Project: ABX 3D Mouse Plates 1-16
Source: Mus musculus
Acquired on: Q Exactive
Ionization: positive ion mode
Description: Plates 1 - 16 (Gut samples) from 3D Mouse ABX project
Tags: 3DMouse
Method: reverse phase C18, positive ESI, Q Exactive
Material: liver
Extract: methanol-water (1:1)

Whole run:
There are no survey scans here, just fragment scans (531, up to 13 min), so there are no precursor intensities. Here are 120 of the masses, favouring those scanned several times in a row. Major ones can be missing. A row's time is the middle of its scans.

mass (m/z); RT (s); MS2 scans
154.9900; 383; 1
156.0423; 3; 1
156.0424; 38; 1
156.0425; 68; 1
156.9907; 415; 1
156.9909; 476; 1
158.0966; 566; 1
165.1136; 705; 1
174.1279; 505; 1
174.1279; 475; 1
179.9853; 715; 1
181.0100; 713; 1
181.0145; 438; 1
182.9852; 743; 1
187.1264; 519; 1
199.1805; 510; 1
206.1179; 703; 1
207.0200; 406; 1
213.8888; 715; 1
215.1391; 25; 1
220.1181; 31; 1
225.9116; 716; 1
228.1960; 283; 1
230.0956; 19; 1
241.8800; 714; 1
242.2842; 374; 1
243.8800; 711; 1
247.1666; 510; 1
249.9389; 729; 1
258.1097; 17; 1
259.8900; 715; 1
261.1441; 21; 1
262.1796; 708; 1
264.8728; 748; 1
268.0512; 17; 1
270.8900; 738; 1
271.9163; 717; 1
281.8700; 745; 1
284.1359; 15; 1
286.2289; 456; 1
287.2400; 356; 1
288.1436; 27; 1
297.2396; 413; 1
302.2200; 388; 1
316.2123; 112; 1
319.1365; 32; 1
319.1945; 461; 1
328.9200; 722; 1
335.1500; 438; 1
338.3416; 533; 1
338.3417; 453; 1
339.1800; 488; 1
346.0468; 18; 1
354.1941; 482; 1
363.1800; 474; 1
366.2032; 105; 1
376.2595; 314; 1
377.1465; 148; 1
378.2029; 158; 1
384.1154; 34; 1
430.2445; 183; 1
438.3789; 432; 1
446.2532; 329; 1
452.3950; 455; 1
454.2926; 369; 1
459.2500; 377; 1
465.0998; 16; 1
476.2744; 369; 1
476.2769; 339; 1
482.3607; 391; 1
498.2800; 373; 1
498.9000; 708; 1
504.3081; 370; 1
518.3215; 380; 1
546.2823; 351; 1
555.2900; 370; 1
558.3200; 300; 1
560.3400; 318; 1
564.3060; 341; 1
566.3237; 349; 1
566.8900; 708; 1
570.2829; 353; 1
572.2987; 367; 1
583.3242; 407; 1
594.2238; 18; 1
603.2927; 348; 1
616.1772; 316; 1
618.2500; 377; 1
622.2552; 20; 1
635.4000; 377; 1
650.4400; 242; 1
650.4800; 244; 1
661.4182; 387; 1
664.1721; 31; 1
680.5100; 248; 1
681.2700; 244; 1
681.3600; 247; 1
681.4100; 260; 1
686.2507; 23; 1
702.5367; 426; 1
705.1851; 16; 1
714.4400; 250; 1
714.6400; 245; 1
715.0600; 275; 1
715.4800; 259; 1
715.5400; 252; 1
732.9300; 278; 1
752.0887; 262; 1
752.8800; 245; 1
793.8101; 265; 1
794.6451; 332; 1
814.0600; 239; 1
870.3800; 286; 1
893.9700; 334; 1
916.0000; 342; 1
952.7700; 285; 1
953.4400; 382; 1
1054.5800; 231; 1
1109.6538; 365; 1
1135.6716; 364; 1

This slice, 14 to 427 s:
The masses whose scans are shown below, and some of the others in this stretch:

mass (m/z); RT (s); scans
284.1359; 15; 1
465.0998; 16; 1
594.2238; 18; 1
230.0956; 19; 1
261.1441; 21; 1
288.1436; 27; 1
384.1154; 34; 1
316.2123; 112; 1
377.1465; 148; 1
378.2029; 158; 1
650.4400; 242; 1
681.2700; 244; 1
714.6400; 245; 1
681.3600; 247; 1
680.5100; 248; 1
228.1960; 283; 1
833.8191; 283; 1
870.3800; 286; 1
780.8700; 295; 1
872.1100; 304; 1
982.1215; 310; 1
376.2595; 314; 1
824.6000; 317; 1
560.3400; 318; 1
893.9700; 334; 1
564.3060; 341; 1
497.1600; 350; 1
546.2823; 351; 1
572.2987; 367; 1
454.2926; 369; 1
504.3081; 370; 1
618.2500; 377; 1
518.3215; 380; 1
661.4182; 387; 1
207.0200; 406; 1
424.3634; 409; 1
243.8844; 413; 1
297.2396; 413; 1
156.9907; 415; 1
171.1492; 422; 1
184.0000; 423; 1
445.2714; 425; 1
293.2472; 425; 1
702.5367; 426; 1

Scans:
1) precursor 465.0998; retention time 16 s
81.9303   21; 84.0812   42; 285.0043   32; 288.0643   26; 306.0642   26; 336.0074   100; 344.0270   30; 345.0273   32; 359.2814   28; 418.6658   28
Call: Low-mass fragments fit 84.0812 C5H10N+. Often a marker: 84.0812 (lysine or pipecolate immonium); isomers are possible. Formula candidates: C19H22N4O6PS+, score 0.08. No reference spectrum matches.

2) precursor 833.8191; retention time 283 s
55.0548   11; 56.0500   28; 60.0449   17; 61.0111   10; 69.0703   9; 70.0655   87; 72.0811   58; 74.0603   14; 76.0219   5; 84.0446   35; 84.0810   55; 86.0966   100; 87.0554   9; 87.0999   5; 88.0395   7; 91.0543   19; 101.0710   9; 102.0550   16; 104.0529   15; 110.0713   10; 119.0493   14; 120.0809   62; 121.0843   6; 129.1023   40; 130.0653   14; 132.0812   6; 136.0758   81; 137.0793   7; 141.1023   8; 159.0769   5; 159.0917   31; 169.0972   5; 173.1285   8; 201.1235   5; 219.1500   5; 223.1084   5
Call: Low-mass fragments fit 173.1285 C8H17N2O2+, 159.0917 C10H11N2+, 159.0769 C6H11N2O3+, 141.1023 C7H13N2O+, 136.0758 C8H10NO+, 132.0812 C9H10N+, 130.0653 C9H8N+, 129.1023 C6H13N2O+, 120.0809 C8H10N+, 110.0713 C5H8N3+, 102.0550 C4H8NO2+, 101.0710 C4H9N2O+, 91.0543 C7H7+, 88.0395 C3H6NO2+, 87.0554 C3H7N2O+, 86.0966 C5H12N+, 84.0810 C5H10N+, 84.0446 C4H6NO+, 74.0603 C3H8NO+, 72.0811 C4H10N+, 70.0655 C4H8N+, 69.0703 C5H9+, 60.0449 C2H6NO+, 56.0500 C3H6N+, 55.0548 C4H7+. Often a marker: 159.0917 (tryptophan immonium), 136.0758 (tyrosine immonium), 120.0809 (phenylalanine immonium); isomers are possible. No confident formula. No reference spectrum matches.

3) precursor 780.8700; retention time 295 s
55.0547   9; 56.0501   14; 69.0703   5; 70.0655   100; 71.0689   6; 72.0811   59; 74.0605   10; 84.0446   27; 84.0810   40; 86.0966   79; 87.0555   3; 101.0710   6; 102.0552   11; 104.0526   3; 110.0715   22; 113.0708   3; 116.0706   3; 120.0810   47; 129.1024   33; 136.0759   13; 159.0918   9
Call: Low-mass fragments fit 159.0918 C10H11N2+, 136.0759 C8H10NO+, 129.1024 C6H13N2O+, 120.0810 C8H10N+, 110.0715 C5H8N3+, 102.0552 C4H8NO2+, 101.0710 C4H9N2O+, 86.0966 C5H12N+, 84.0810 C5H10N+, 84.0446 C4H6NO+, 74.0605 C3H8NO+, 72.0811 C4H10N+, 70.0655 C4H8N+, 69.0703 C5H9+, 56.0501 C3H6N+, 55.0547 C4H7+. Often a marker: 120.0810 (phenylalanine immonium), 110.0715 (histidine immonium), 86.0966 (leucine or isoleucine immonium); isomers are possible. No confident formula. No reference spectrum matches.

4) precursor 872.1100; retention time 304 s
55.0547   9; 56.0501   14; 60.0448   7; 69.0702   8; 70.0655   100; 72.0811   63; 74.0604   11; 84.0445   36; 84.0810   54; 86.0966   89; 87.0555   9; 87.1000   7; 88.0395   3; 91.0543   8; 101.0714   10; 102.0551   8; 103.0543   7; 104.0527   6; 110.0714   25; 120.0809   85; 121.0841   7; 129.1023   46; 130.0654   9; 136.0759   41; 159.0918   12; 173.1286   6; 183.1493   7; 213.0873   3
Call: Low-mass fragments fit 173.1286 C8H17N2O2+, 159.0918 C10H11N2+, 136.0759 C8H10NO+, 130.0654 C9H8N+, 129.1023 C6H13N2O+, 120.0809 C8H10N+, 110.0714 C5H8N3+, 103.0543 C8H7+, 102.0551 C4H8NO2+, 101.0714 C4H9N2O+, 91.0543 C7H7+, 87.0555 C3H7N2O+, 86.0966 C5H12N+, 84.0810 C5H10N+, 84.0445 C4H6NO+, 74.0604 C3H8NO+, 72.0811 C4H10N+, 70.0655 C4H8N+, 69.0702 C5H9+, 60.0448 C2H6NO+, 56.0501 C3H6N+, 55.0547 C4H7+. Often a marker: 136.0759 (tyrosine immonium), 120.0809 (phenylalanine immonium), 110.0714 (histidine immonium); isomers are possible. No confident formula. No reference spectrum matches.

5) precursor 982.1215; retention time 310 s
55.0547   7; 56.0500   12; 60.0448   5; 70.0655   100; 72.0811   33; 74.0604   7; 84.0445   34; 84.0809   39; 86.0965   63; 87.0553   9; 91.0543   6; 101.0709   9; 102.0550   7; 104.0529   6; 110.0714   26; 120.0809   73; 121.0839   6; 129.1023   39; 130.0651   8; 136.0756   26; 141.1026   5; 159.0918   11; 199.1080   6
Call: Low-mass fragments fit 159.0918 C10H11N2+, 136.0756 C8H10NO+, 130.0651 C9H8N+, 129.1023 C6H13N2O+, 120.0809 C8H10N+, 110.0714 C5H8N3+, 102.0550 C4H8NO2+, 101.0709 C4H9N2O+, 91.0543 C7H7+, 87.0553 C3H7N2O+, 86.0965 C5H12N+, 84.0809 C5H10N+, 84.0445 C4H6NO+, 74.0604 C3H8NO+, 72.0811 C4H10N+, 70.0655 C4H8N+, 56.0500 C3H6N+, 55.0547 C4H7+. Often a marker: 136.0756 (tyrosine immonium), 120.0809 (phenylalanine immonium), 110.0714 (histidine immonium); isomers are possible. No confident formula. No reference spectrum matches.

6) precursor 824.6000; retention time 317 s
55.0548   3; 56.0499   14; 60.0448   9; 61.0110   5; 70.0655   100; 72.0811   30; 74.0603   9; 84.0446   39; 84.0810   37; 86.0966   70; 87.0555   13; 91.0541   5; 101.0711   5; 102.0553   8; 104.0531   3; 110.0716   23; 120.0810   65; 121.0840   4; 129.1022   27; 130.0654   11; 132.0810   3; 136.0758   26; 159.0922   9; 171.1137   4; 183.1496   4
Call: Low-mass fragments fit 159.0922 C10H11N2+, 136.0758 C8H10NO+, 130.0654 C9H8N+, 129.1022 C6H13N2O+, 120.0810 C8H10N+, 110.0716 C5H8N3+, 102.0553 C4H8NO2+, 101.0711 C4H9N2O+, 87.0555 C3H7N2O+, 86.0966 C5H12N+, 84.0810 C5H10N+, 84.0446 C4H6NO+, 74.0603 C3H8NO+, 72.0811 C4H10N+, 70.0655 C4H8N+, 60.0448 C2H6NO+, 56.0499 C3H6N+. Often a marker: 136.0758 (tyrosine immonium), 120.0810 (phenylalanine immonium), 110.0716 (histidine immonium); isomers are possible. No confident formula. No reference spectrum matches.

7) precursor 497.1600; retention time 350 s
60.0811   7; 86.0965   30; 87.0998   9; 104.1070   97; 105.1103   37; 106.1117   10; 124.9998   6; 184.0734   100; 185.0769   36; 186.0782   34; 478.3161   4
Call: Low-mass fragments fit 104.1070 C5H14NO+, 86.0965 C5H12N+, 60.0811 C3H10N+. Often a marker: 104.1070 (choline); isomers are possible. No confident formula. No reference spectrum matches.

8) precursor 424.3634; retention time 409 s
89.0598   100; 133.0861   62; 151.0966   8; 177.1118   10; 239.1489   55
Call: [M+NH4]+ of C22H46O6; probably Laureth-5, CCCCCCCCCCCCOCCOCCOCCOCCOCCO or a near isomer. Confidence 0.78. Likely class: Organooxygen compounds.
Annotated peaks:
m/z 151.0966 C6H15O4+
m/z 239.1489 C10H23O6+ (C12H27N lost)
Chance of each structure for C22H46O6 [M+NH4]+:
Laureth-5, CCCCCCCCCCCCOCCOCCOCCOCCOCCO, p=0.49
CCCCCCCCCCC(C)OCCOCCOCCOCCOCCO, p=0.17
CCCCCCCCCC(CC)OCCOCCOCCOCCOCCO, p=0.09
CCCCCCCC(CCCC)OCCOCCOCCOCCOCCO, p=0.04
none of these, p=0.21

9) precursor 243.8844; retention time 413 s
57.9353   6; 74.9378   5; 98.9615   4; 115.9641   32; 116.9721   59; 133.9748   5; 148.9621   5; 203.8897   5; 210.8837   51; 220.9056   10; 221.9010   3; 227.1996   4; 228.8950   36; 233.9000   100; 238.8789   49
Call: Reads as inorganic or metal-containing ion. Confidence 0.80.

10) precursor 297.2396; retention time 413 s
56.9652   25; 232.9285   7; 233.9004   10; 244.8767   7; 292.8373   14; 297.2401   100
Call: Reads as inorganic or metal-containing ion. This scan alone may not settle the call. Confidence 0.78.

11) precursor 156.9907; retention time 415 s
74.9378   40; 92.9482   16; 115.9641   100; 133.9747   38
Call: Reads as inorganic or metal-containing ion. Confidence 0.80.

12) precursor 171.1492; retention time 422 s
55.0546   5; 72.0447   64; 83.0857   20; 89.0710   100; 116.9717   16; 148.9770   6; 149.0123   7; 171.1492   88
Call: [M+H]+ of C9H18N2O; best candidate, uncertain: 3-Cyclohexyl-1,1-dimethylurea, CN(C)C(=O)NC1CCCCC1. Confidence 0.58.
Annotated peaks:
m/z 55.0546 C4H7+ (C5H12N2O lost)
m/z 72.0447 C3H6NO+ (C6H13N lost)
m/z 83.0857 C6H11+ (C3H8N2O lost)
m/z 89.0710 C3H9N2O+ (C6H10 lost)
m/z 171.1492 precursor
Chance of each structure for C9H18N2O [M+H]+:
3-Cyclohexyl-1,1-dimethylurea, CN(C)C(=O)NC1CCCCC1, p=0.58
none of these, p=0.42

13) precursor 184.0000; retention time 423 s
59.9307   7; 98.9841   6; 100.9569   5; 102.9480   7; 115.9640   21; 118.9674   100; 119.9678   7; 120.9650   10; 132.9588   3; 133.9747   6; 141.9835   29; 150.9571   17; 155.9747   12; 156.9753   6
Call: Reads as inorganic or metal-containing ion. Confidence 0.80.

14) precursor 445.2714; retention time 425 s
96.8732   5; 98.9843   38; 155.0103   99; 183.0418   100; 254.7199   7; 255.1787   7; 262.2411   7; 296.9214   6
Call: Ion formula probably C23H42O6P+. This ion alone may not settle the call. Confidence 0.53.
Annotated peaks:
m/z 98.9843 H4O4P+
m/z 155.0103 C3H8O5P+
m/z 183.0418 C5H12O5P+

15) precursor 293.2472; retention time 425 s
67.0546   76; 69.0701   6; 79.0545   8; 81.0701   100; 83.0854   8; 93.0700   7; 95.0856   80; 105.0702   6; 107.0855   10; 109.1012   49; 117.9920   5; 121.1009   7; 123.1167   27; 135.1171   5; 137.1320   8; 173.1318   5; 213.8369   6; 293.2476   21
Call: Tentatively the lipid FA 18:3 methyl ester (C19H32O2, [M+H]+). Confidence 0.54.
Annotated peaks:
m/z 67.0546 C5H7+
m/z 69.0701 C5H9+
m/z 79.0545 C6H7+
m/z 81.0701 C6H9+
m/z 83.0854 C6H11+
m/z 93.0700 C7H9+
m/z 95.0856 C7H11+ (C12H22O2 lost)
m/z 105.0702 C8H9+ (C11H24O2 lost)
m/z 107.0855 C8H11+ (C11H22O2 lost)
m/z 109.1012 C8H13+ (C11H20O2 lost)
m/z 121.1009 C9H13+ (C10H20O2 lost)
m/z 123.1167 C9H15+ (C10H18O2 lost)
m/z 135.1171 C10H15+ (C9H18O2 lost)
m/z 137.1320 C10H17+ (C9H16O2 lost)
m/z 293.2476 precursor

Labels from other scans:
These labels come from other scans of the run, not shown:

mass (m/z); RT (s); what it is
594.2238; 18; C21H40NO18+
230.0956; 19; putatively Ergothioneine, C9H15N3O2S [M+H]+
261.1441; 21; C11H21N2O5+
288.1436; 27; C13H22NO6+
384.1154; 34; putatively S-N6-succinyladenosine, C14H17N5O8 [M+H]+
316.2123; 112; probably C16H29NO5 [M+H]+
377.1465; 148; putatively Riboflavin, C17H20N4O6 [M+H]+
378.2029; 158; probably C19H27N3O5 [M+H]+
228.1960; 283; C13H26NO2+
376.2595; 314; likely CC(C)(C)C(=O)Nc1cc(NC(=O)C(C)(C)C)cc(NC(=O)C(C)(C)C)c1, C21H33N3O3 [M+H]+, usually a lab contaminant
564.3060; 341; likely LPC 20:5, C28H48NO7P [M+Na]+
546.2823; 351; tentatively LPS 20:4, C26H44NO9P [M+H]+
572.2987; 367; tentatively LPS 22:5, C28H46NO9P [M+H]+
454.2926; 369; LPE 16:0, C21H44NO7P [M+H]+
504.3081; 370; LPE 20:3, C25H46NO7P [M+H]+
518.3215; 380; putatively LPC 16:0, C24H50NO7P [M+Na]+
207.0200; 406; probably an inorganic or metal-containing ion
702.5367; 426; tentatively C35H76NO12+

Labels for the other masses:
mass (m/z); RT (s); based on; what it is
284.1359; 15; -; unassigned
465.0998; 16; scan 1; unassigned
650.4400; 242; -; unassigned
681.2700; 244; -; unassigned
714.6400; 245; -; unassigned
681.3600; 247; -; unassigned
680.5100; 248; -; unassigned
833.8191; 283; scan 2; unassigned
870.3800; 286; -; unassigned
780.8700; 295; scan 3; unassigned
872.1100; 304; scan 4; unassigned
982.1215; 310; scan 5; unassigned
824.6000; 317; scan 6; unassigned
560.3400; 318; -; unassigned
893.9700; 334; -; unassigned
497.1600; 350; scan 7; unassigned
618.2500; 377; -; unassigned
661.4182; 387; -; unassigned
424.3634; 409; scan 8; likely Laureth-5 or an isomer, C22H46O6 [M+NH4]+, usually a lab contaminant
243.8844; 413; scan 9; probably an inorganic or metal-containing ion
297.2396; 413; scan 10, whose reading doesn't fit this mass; unassigned
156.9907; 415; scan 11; probably an inorganic or metal-containing ion
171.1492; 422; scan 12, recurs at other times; tentatively 3-Cyclohexyl-1,1-dimethylurea, C9H18N2O [M+H]+ (perhaps background, or a peak's tail)
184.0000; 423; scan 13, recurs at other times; probably an inorganic or metal-containing ion (perhaps background, or a peak's tail)
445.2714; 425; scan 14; tentatively C23H42O6P+
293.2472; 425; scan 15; tentatively FA 18:3 methyl ester, C19H32O2 [M+H]+